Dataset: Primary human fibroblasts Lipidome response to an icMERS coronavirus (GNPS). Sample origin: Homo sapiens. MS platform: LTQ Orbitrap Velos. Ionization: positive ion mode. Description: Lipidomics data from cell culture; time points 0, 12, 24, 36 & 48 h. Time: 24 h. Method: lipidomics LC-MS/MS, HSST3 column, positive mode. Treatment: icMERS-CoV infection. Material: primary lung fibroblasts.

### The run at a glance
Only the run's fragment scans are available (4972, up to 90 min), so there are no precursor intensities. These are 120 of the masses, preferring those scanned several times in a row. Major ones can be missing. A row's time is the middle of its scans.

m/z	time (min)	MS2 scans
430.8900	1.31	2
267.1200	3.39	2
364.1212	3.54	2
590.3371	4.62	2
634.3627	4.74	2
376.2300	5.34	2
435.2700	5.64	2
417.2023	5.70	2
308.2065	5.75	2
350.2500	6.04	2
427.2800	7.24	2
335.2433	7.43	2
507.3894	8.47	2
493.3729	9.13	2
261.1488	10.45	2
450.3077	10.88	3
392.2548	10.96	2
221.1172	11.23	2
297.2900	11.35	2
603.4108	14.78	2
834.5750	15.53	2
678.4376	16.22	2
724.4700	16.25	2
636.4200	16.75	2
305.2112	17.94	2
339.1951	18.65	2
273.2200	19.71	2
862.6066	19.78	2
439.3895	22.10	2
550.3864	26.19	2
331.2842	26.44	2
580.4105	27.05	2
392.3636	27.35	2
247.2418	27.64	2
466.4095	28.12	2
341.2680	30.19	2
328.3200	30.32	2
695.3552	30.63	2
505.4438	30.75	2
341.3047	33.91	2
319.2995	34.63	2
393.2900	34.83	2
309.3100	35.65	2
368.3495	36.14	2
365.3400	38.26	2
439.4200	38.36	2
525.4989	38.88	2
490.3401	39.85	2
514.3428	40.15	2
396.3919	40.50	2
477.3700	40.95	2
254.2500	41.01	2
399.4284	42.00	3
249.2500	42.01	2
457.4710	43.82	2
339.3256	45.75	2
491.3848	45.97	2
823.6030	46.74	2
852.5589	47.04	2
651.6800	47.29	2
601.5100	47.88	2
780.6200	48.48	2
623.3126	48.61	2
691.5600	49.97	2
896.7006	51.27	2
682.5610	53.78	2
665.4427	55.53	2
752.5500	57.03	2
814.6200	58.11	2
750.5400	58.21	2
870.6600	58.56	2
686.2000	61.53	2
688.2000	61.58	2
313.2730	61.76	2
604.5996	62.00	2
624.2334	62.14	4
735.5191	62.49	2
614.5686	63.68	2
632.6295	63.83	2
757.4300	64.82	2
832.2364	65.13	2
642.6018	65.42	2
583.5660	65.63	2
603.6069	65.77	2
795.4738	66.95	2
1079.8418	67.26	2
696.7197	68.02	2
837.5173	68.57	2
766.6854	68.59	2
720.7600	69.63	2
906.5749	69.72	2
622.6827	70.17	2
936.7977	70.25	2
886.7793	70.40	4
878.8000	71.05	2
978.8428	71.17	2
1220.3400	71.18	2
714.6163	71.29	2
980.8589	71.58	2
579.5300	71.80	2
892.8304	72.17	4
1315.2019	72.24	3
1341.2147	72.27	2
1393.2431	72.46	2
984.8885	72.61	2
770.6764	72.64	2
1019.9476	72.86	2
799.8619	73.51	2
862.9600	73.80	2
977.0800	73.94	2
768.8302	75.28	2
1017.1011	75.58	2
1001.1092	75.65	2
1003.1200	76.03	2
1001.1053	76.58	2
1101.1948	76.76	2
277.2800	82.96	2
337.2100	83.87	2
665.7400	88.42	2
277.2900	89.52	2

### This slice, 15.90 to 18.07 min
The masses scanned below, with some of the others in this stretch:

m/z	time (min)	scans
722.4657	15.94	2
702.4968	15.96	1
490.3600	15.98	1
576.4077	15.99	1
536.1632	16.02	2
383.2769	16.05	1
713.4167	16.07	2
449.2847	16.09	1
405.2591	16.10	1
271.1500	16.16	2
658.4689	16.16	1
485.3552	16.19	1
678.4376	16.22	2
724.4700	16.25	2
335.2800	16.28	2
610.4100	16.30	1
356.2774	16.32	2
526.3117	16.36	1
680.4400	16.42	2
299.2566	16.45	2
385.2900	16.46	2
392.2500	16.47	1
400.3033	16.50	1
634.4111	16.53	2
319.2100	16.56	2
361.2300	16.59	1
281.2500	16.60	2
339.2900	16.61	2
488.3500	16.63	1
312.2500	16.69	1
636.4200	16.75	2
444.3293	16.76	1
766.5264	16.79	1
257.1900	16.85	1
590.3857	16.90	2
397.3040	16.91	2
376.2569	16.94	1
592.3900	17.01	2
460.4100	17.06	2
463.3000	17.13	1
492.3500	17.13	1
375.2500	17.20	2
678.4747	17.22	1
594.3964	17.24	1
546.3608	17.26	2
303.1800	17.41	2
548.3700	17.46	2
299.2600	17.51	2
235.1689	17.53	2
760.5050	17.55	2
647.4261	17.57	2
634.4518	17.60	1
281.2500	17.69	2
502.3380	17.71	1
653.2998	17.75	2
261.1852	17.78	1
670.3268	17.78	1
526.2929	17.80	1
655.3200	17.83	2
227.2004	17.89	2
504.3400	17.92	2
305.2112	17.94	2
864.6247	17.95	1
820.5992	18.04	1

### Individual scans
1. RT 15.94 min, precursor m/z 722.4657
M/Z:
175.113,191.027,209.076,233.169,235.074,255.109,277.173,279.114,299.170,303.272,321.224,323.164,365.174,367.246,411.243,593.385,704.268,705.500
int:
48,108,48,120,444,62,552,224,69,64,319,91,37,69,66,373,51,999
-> Composition C36H68NO13+; not identified further. A better scan would help confirm this. Much of the strong signal is not assigned to this ion.

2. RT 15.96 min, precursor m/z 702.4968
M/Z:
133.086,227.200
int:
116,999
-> Tentatively CCCCCCCCCCCC(=O)OCCOCCOCCOCCOCCOCCOCCOCCOCCOCCOCCO or a related isomer (C34H68O13, [M+NH4]+). Confidence 0.52. Likely class: Fatty Acyls.
Structure candidates for C34H68O13 [M+NH4]+, most likely first:
CCCCCCCCCCCC(=O)OCCOCCOCCOCCOCCOCCOCCOCCOCCOCCOCCO: 0.44
not listed: 0.56
Peak assignments:
133.086: C6H13O3+
227.200: C14H27O2+

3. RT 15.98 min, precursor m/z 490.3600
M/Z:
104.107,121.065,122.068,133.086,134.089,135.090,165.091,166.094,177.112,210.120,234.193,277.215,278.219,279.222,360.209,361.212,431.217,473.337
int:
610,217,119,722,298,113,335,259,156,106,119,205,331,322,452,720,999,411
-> Neutral losses: NH3 to 473.337. Fragments with one fitting formula: 104.107 C5H14NO+. Often a marker: 104.107 (choline); isomers are possible. No formula scored well. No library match.

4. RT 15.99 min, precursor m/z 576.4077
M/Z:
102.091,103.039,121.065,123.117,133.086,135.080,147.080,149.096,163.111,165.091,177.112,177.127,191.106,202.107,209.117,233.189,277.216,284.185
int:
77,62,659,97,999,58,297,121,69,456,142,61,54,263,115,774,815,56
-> Composition C30H58NO9+; not identified further. Confidence 1.00.
Peak assignments:
103.039: C4H7O3+
121.065: C8H9O+
123.117: C9H15+
133.086: C6H13O3+
135.080: C9H11O+
147.080: C10H11O+
149.096: C10H13O+
163.111: C11H15O+
165.091: C10H13O2+
177.112: C8H17O4+
177.127: C12H17O+
191.106: C12H15O2+
202.107: C9H16NO4+
209.117: C12H17O3+
233.189: C16H25O+
277.216: C18H29O2+
284.185: C15H26NO4+

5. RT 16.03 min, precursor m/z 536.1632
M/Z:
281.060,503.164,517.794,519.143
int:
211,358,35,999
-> Reads as siloxane background ion. A better scan would help confirm this. Confidence 0.93.

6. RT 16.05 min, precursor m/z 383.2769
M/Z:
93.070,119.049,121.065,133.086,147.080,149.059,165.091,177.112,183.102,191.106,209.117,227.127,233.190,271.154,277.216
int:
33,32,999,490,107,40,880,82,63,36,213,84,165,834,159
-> Tentatively Triton X-45(n=4), CC(C)(C)CC(C)(C)c1ccc(OCCOCCOCCOCCO)cc1 or a related isomer (C22H38O5, [M+H]+). Confidence 0.53. Likely class: Benzene and substituted derivatives.
Structure candidates for C22H38O5 [M+H]+, most likely first:
Triton X-45(n=4), CC(C)(C)CC(C)(C)c1ccc(OCCOCCOCCOCCO)cc1: 0.44
not listed: 0.56
Peak assignments:
121.065: C8H9O+
147.080: C10H11O+
149.059: C9H9O2+
165.091: C10H13O2+
183.102: C10H15O3+
209.117: C12H17O3+ loss of C10H22O2
227.127: C12H19O4+ loss of C10H20O
233.190: C16H25O+ loss of C6H14O4
271.154: C14H23O5+ loss of C8H16
277.216: C18H29O2+ loss of C4H10O3

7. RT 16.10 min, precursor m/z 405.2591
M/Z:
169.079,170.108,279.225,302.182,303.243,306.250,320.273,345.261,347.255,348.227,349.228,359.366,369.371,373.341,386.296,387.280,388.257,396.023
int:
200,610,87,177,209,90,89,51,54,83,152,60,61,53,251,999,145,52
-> Appears at about the same time as scan 6, and together they fit one molecule, C22H38O5, as [M+H]+ there and [M+Na]+ here. So this ion is probably C22H38NaO5+.

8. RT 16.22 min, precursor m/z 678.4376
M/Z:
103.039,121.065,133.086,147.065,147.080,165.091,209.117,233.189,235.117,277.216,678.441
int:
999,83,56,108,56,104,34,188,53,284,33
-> Ion C34H64NO12+, likely [M+NH4]+ of C34H60O12; structure open. Confidence 0.99.
Structure candidates for C34H60O12 [M+NH4]+, most likely first:
CC(C)(C)CC(C)(C)c1ccc(OCCOCCOCCOCCOCCOCCOCCOCCOCCOCC(=O)O)cc1 (in silico): 0.14
CCCCCCCCc1ccc(OCCOCCOCCOCCOCCOCCOCCOCCOCCOCC(=O)O)cc1: 0.14
not listed: 0.72
Peak assignments:
103.039: C4H7O3+
121.065: C8H9O+
133.086: C6H13O3+
147.065: C6H11O4+
147.080: C10H11O+
165.091: C10H13O2+
233.189: C16H25O+
235.117: C10H19O6+
277.216: C18H29O2+
678.441: C34H64NO12+ precursor

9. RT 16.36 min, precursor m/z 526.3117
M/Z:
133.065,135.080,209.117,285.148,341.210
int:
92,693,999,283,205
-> Ion C31H44NO6+, likely [M+NH4]+ of C31H40O6; structure open. Confidence 0.98. Likely class: Benzene and substituted derivatives.
Structure candidates for C31H40O6 [M+NH4]+, most likely first:
CC(C)(C)c1ccc(OCC(O)COc2ccc(C(C)(C)c3ccc(OCC(O)CO)cc3)cc2)cc1 (in silico): 0.21
not listed: 0.79
Peak assignments:
133.065: C9H9O+
135.080: C9H11O+
209.117: C12H17O3+
285.148: C18H21O3+
341.210: C22H29O3+ loss of C9H15NO3

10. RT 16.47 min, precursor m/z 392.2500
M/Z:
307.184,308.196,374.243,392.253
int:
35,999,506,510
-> Neutral losses: H2O to 374.243. Tentative formulas, best first: C21H34N3O4+, score 0.18. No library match.

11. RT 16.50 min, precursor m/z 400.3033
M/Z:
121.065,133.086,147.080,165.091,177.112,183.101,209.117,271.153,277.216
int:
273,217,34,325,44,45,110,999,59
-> Tentatively Triton X-45(n=4), CC(C)(C)CC(C)(C)c1ccc(OCCOCCOCCOCCO)cc1 or a related isomer (C22H38O5, [M+NH4]+). Confidence 0.52.
Structure candidates for C22H38O5 [M+NH4]+, most likely first:
Triton X-45(n=4), CC(C)(C)CC(C)(C)c1ccc(OCCOCCOCCOCCO)cc1: 0.43
CCCCCC(C)(C)c1ccc(OCCOCCOCCOCCO)cc1: 0.04
not listed: 0.53
Peak assignments:
121.065: C8H9O+
165.091: C10H13O2+
183.101: C10H15O3+
209.117: C12H17O3+
271.153: C14H23O5+ loss of C8H19N

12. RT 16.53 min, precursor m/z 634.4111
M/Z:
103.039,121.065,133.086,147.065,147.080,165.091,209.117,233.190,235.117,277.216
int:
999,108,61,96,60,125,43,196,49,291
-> Ion C32H60NO11+, likely [M+NH4]+ of C32H56O11; structure open. Confidence 0.92.
Structure candidates for C32H56O11 [M+NH4]+, most likely first:
CC(C)(C)CC(C)(C)c1ccc(OCCOCCOCCOCCOCCOCCOCCOCCOCC(=O)O)cc1 (in silico): 0.16
CCCCCCCCc1ccc(OCCOCCOCCOCCOCCOCCOCCOCCOCC(=O)O)cc1: 0.07
CCCCCCCCc1ccccc1OCCOCCOCCOCCOCCOCCOCCOCCOCC(=O)O: 0.04
not listed: 0.73
Peak assignments:
103.039: C4H7O3+
121.065: C8H9O+
133.086: C6H13O3+
147.065: C6H11O4+
147.080: C10H11O+
165.091: C10H13O2+
209.117: C12H17O3+
233.190: C16H25O+
235.117: C10H19O6+
277.216: C18H29O2+

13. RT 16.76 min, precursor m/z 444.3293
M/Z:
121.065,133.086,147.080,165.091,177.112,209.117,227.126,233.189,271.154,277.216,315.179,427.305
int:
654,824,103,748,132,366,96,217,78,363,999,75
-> Tentatively CC(C)(C)CC(C)(C)c1ccc(OCCOCCOCCOCCOCCO)cc1 or a related isomer (C24H42O6, [M+NH4]+). Confidence 0.53. Likely class: Benzene and substituted derivatives.
Structure candidates for C24H42O6 [M+NH4]+, most likely first:
CC(C)(C)CC(C)(C)c1ccc(OCCOCCOCCOCCOCCO)cc1: 0.41
CCCCCC(C)(C)c1ccc(OCCOCCOCCOCCOCCO)cc1: 0.04
not listed: 0.55
Peak assignments:
121.065: C8H9O+
147.080: C10H11O+
165.091: C10H13O2+
209.117: C12H17O3+
227.126: C12H19O4+
233.189: C16H25O+
271.154: C14H23O5+ loss of C10H23NO
315.179: C16H27O6+ loss of C8H19N
427.305: C24H43O6+ loss of NH3

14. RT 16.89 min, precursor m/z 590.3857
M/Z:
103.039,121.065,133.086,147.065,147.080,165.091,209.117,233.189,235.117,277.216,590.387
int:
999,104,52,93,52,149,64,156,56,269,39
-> Ion C30H56NO10+, likely [M+NH4]+ of C30H52O10; structure open. Confidence 0.98. Likely class: Benzene and substituted derivatives.
Structure candidates for C30H52O10 [M+NH4]+, most likely first:
CC(C)(C)CC(C)(C)c1ccc(OCCOCCOCCOCCOCCOCCOCCOCC(=O)O)cc1 (in silico): 0.20
CCCCCCCCc1ccc(OCCOCCOCCOCCOCCOCCOCCOCC(=O)O)cc1: 0.08
not listed: 0.72
Peak assignments:
103.039: C4H7O3+
121.065: C8H9O+
133.086: C6H13O3+
147.065: C6H11O4+
147.080: C10H11O+
165.091: C10H13O2+
209.117: C12H17O3+
233.189: C16H25O+
235.117: C10H19O6+
277.216: C18H29O2+
590.387: C30H56NO10+ precursor

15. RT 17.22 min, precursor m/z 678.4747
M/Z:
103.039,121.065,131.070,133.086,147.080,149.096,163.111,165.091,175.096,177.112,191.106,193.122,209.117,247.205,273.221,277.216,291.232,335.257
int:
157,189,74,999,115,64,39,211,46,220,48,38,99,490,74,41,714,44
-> Tentatively CCCCCCCCCc1ccc(OCCOCCOCCOCCOCCOCCOCCOCCOCCOCCO)cc1 or a related isomer (C35H64O11, [M+NH4]+). A better scan would help confirm this. Confidence 0.51.
Structure candidates for C35H64O11 [M+NH4]+, most likely first:
CCCCCCCCCc1ccc(OCCOCCOCCOCCOCCOCCOCCOCCOCCOCCO)cc1: 0.27
CC(C)CC(C)CC(C)c1ccc(OCCOCCOCCOCCOCCOCCOCCOCCOCCOCCO)cc1: 0.05
CCC(C)CCC(CC)c1ccc(OCCOCCOCCOCCOCCOCCOCCOCCOCCOCCO)cc1: 0.05
CCCCCCC(C)(C)c1ccc(OCCOCCOCCOCCOCCOCCOCCOCCOCCOCCO)cc1: 0.03
not listed: 0.60
Peak assignments:
103.039: C4H7O3+
121.065: C8H9O+
131.070: C6H11O3+
133.086: C6H13O3+
147.080: C10H11O+
149.096: C10H13O+
165.091: C10H13O2+
175.096: C8H15O4+
177.112: C8H17O4+
191.106: C12H15O2+
209.117: C12H17O3+
247.205: C17H27O+
273.221: C19H29O+
277.216: C18H29O2+
291.232: C19H31O2+
335.257: C21H35O3+

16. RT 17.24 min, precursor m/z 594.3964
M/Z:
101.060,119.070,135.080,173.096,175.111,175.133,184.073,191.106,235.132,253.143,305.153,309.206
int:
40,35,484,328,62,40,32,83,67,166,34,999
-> Ion C33H56NO8+, likely [M+NH4]+ of C33H52O8; structure open. Confidence 0.99.
Structure candidates for C33H52O8 [M+NH4]+, most likely first:
CCCCOCCOCC(O)COc1ccc(C(C)(C)c2ccc(OCC(O)COCCOCCCC)cc2)cc1 (in silico): 0.21
not listed: 0.79
Peak assignments:
135.080: C9H11O+
173.096: C12H13O+
175.111: C12H15O+
191.106: C12H15O2+
235.132: C14H19O3+
253.143: C14H21O4+
309.206: C18H29O4+

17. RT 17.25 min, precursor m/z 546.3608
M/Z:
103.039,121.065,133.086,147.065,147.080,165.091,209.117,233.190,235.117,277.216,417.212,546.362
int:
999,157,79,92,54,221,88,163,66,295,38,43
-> Ion C28H52NO9+, likely [M+NH4]+ of C28H48O9; structure open. Confidence 0.99. Likely class: Benzene and substituted derivatives.
Structure candidates for C28H48O9 [M+NH4]+, most likely first:
CC(C)(C)CC(C)(C)c1ccc(OCCOCCOCCOCCOCCOCCOCC(=O)O)cc1 (in silico): 0.21
not listed: 0.79
Peak assignments:
103.039: C4H7O3+
121.065: C8H9O+
133.086: C6H13O3+
147.065: C6H11O4+
147.080: C10H11O+
165.091: C10H13O2+
209.117: C12H17O3+
233.190: C16H25O+
235.117: C10H19O6+
277.216: C18H29O2+
546.362: C28H52NO9+ precursor

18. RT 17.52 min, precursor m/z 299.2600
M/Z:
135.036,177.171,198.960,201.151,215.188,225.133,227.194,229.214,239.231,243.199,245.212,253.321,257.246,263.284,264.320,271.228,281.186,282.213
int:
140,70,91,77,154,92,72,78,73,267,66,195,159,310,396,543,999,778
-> Neutral losses: C2H4 to 271.228, HCl to 263.284, C4H8 to 243.199. No formula scored well. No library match.

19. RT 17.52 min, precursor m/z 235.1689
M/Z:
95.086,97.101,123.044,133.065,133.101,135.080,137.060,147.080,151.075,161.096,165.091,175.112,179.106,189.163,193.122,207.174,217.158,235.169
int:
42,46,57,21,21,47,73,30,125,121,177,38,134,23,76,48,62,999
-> Ion C15H23O2+, likely [M+H]+ of C15H22O2; structure open. Confidence 0.94.
Peak assignments:
95.086: C7H11+ loss of C8H12O2
97.101: C7H13+ loss of C8H10O2
123.044: C7H7O2+ loss of C8H16
133.065: C9H9O+ loss of C6H14O
133.101: C10H13+ loss of C5H10O2
135.080: C9H11O+ loss of C6H12O
137.060: C8H9O2+ loss of C7H14
147.080: C10H11O+ loss of C5H12O
151.075: C9H11O2+ loss of C6H12
161.096: C11H13O+ loss of C4H10O
165.091: C10H13O2+ loss of C5H10
175.112: C12H15O+ loss of C3H8O
179.106: C11H15O2+ loss of C4H8
189.163: C14H21+ loss of CH2O2
193.122: C12H17O2+ loss of C3H6
207.174: C14H23O+ loss of CO
217.158: C15H21O+ loss of H2O
235.169: C15H23O2+ precursor

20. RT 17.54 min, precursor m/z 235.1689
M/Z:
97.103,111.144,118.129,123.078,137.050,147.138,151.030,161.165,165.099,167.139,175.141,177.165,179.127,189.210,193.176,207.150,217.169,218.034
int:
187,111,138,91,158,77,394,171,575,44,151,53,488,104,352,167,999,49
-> Composition C15H23O2+; not identified further. A better scan would help confirm this. Much of the strong signal is not assigned to this ion.

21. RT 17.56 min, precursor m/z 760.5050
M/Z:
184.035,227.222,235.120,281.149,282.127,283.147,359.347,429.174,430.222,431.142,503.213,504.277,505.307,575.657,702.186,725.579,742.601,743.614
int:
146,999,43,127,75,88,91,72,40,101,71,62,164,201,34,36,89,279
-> Composition C36H74NO15+; not identified further. A better scan would help confirm this. Much of the strong signal is not assigned to this ion.

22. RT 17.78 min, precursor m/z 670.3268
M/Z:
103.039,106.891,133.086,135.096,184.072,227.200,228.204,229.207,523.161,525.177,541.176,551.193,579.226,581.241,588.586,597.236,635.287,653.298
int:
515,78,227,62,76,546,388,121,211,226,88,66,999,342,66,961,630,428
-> Precursor ion composition C35H41FN9O4+; no structure assigned.
Peak assignments:
103.039: C4H7O3+
525.177: C27H22FN8O3+ loss of C8H19NO
541.176: C27H22FN8O4+ loss of C8H19N
581.241: C31H30FN8O3+ loss of C4H11NO
597.236: C31H30FN8O4+ loss of C4H11N
635.287: C35H36FN8O3+ loss of H2O + NH3
653.298: C35H38FN8O4+ loss of NH3

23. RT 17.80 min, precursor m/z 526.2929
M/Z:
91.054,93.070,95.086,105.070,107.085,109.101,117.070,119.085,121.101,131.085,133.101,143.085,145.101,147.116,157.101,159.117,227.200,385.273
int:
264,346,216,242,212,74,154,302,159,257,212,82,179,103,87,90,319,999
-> [M+H]+ of LPE 22:6, C27H44NO7P (rule-based lipid annotation).
Peak assignments:
91.054: C7H7+
93.070: C7H9+
95.086: C7H11+
105.070: C8H9+
107.085: C8H11+
109.101: C8H13+
117.070: C9H9+
119.085: C9H11+
121.101: C9H13+
131.085: C10H11+
133.101: C10H13+
143.085: C11H11+
145.101: C11H13+
147.116: C11H15+
157.101: C12H13+
159.117: C12H15+
227.200: C14H27O2+
385.273: C25H37O3+ loss of C2H8NO4P

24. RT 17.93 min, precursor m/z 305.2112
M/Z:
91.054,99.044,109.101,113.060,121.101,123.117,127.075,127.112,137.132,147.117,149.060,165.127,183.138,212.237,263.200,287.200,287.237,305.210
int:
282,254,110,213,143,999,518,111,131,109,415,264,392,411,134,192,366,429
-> Ion C19H29O3+, likely [M+H]+ of C19H28O3; structure open. Confidence 0.93.
Peak assignments:
91.054: C7H7+
99.044: C5H7O2+
109.101: C8H13+ loss of C11H16O3
113.060: C6H9O2+ loss of C13H20O
121.101: C9H13+ loss of C10H16O3
123.117: C9H15+ loss of C10H14O3
127.075: C7H11O2+ loss of C12H18O
127.112: C8H15O+ loss of C11H14O2
137.132: C10H17+ loss of C9H12O3
147.117: C11H15+ loss of C8H14O3
149.060: C9H9O2+ loss of C10H20O
165.127: C11H17O+ loss of C8H12O2
183.138: C11H19O2+ loss of C8H10O
263.200: C17H27O2+ loss of C2H2O
287.200: C19H27O2+ loss of H2O
305.210: C19H29O3+ precursor

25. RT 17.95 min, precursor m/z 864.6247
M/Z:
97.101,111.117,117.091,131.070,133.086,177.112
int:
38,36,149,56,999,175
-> Tentatively CCCCCCCCCCCCOCCOCCOCCOCCOCCOCCOCCOCCOCCOCCOCCOCCOCCOCCOCCO or a related isomer (C42H86O16, [M+NH4]+). Confidence 0.51.
Structure candidates for C42H86O16 [M+NH4]+, most likely first:
CCCCCCCCCCCCOCCOCCOCCOCCOCCOCCOCCOCCOCCOCCOCCOCCOCCOCCOCCO: 0.32
not listed: 0.68
Peak assignments:
117.091: C6H13O2+
131.070: C6H11O3+
133.086: C6H13O3+
177.112: C8H17O4+

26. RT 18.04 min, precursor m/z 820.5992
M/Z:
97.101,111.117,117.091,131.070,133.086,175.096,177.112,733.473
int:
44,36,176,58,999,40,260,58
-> Ion C40H86NO15+, likely [M+NH4]+ of C40H82O15; structure open. Confidence 0.97. Likely class: Organooxygen compounds.
Structure candidates for C40H82O15 [M+NH4]+, most likely first:
CCCCCCCCCCCCOCCOCCOCCOCCOCCOCCOCCOCCOCCOCCOCCOCCOCCOCCO: 0.45
not listed: 0.55
Peak assignments:
97.101: C7H13+
117.091: C6H13O2+
131.070: C6H11O3+
133.086: C6H13O3+
177.112: C8H17O4+

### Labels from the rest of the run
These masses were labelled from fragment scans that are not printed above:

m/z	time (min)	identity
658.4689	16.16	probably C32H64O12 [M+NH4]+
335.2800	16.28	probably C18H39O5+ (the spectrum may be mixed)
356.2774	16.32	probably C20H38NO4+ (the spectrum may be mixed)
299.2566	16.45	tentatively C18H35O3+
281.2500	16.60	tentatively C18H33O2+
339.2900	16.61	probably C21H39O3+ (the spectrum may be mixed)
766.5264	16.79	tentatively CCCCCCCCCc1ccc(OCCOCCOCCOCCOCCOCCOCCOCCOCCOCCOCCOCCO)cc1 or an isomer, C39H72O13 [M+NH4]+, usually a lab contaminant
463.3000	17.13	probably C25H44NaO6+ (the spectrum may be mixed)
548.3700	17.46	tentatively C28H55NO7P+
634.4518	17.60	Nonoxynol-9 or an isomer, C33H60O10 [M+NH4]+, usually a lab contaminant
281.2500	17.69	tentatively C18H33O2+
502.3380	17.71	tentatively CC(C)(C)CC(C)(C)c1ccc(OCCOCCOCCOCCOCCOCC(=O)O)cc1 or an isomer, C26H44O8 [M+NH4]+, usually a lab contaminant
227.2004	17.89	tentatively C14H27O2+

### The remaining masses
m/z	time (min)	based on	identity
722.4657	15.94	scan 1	probably C36H68NO13+ (the spectrum may be mixed), in a PEG-type series, so probably a contaminant
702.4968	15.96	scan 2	tentatively CCCCCCCCCCCC(=O)OCCOCCOCCOCCOCCOCCOCCOCCOCCOCCOCCO or an isomer, C34H68O13 [M+NH4]+, usually a lab contaminant
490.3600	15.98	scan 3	not assigned
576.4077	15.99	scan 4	C30H58NO9+
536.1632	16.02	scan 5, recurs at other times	probably a siloxane background ion (perhaps background, or a peak's tail)
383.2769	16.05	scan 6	tentatively Triton X-45(n=4) or an isomer, C22H38O5 [M+H]+, usually a lab contaminant
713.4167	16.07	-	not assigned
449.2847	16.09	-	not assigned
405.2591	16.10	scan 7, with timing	probably [M+Na]+ of the molecule that gives 383.2769 (tentatively Triton X-45(n=4) or an isomer), usually a lab contaminant
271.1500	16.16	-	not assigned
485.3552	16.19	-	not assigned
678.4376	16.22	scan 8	probably C34H60O12 [M+NH4]+, in a PEG-type series, so probably a contaminant
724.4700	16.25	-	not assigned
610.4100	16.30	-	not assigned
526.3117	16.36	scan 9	probably C31H40O6 [M+NH4]+
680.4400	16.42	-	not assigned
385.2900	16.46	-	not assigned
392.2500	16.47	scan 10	not assigned
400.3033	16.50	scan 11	tentatively Triton X-45(n=4) or an isomer, C22H38O5 [M+NH4]+, usually a lab contaminant
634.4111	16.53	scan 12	probably C32H56O11 [M+NH4]+, in a PEG-type series, so probably a contaminant
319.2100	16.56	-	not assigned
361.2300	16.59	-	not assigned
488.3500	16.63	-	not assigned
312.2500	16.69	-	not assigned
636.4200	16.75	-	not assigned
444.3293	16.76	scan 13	tentatively CC(C)(C)CC(C)(C)c1ccc(OCCOCCOCCOCCOCCO)cc1 or an isomer, C24H42O6 [M+NH4]+, usually a lab contaminant
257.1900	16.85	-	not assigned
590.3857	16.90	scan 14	probably C30H52O10 [M+NH4]+, in a PEG-type series, so probably a contaminant
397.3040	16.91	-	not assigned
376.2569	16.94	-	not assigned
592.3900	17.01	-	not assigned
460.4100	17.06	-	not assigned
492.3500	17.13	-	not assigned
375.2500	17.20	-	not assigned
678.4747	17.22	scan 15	tentatively CCCCCCCCCc1ccc(OCCOCCOCCOCCOCCOCCOCCOCCOCCOCCO)cc1 or an isomer, C35H64O11 [M+NH4]+, usually a lab contaminant
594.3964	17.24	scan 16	probably C33H52O8 [M+NH4]+
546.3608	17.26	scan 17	probably C28H48O9 [M+NH4]+, in a PEG-type series, so probably a contaminant
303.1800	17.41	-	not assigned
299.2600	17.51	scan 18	not assigned
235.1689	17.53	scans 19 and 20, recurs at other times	probably C15H22O2 [M+H]+ (perhaps background, or a peak's tail)
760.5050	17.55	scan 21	probably C36H74NO15+ (the spectrum may be mixed)
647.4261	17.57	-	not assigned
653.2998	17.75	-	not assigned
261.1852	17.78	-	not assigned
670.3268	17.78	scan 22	C35H41FN9O4+
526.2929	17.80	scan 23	LPE 22:6, C27H44NO7P [M+H]+
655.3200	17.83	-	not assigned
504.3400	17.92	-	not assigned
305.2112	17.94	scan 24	probably C19H28O3 [M+H]+
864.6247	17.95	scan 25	tentatively CCCCCCCCCCCCOCCOCCOCCOCCOCCOCCOCCOCCOCCOCCOCCOCCOCCOCCOCCO or an isomer, C42H86O16 [M+NH4]+, usually a lab contaminant
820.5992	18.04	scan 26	probably C40H82O15 [M+NH4]+

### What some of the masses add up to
- At 16.05 min, 2 masses probably come from one molecule, tentatively Triton X-45(n=4) or an isomer (C22H38O5), usually a lab contaminant: 383.2769 [M+H]+ and 405.2591 [M+Na]+.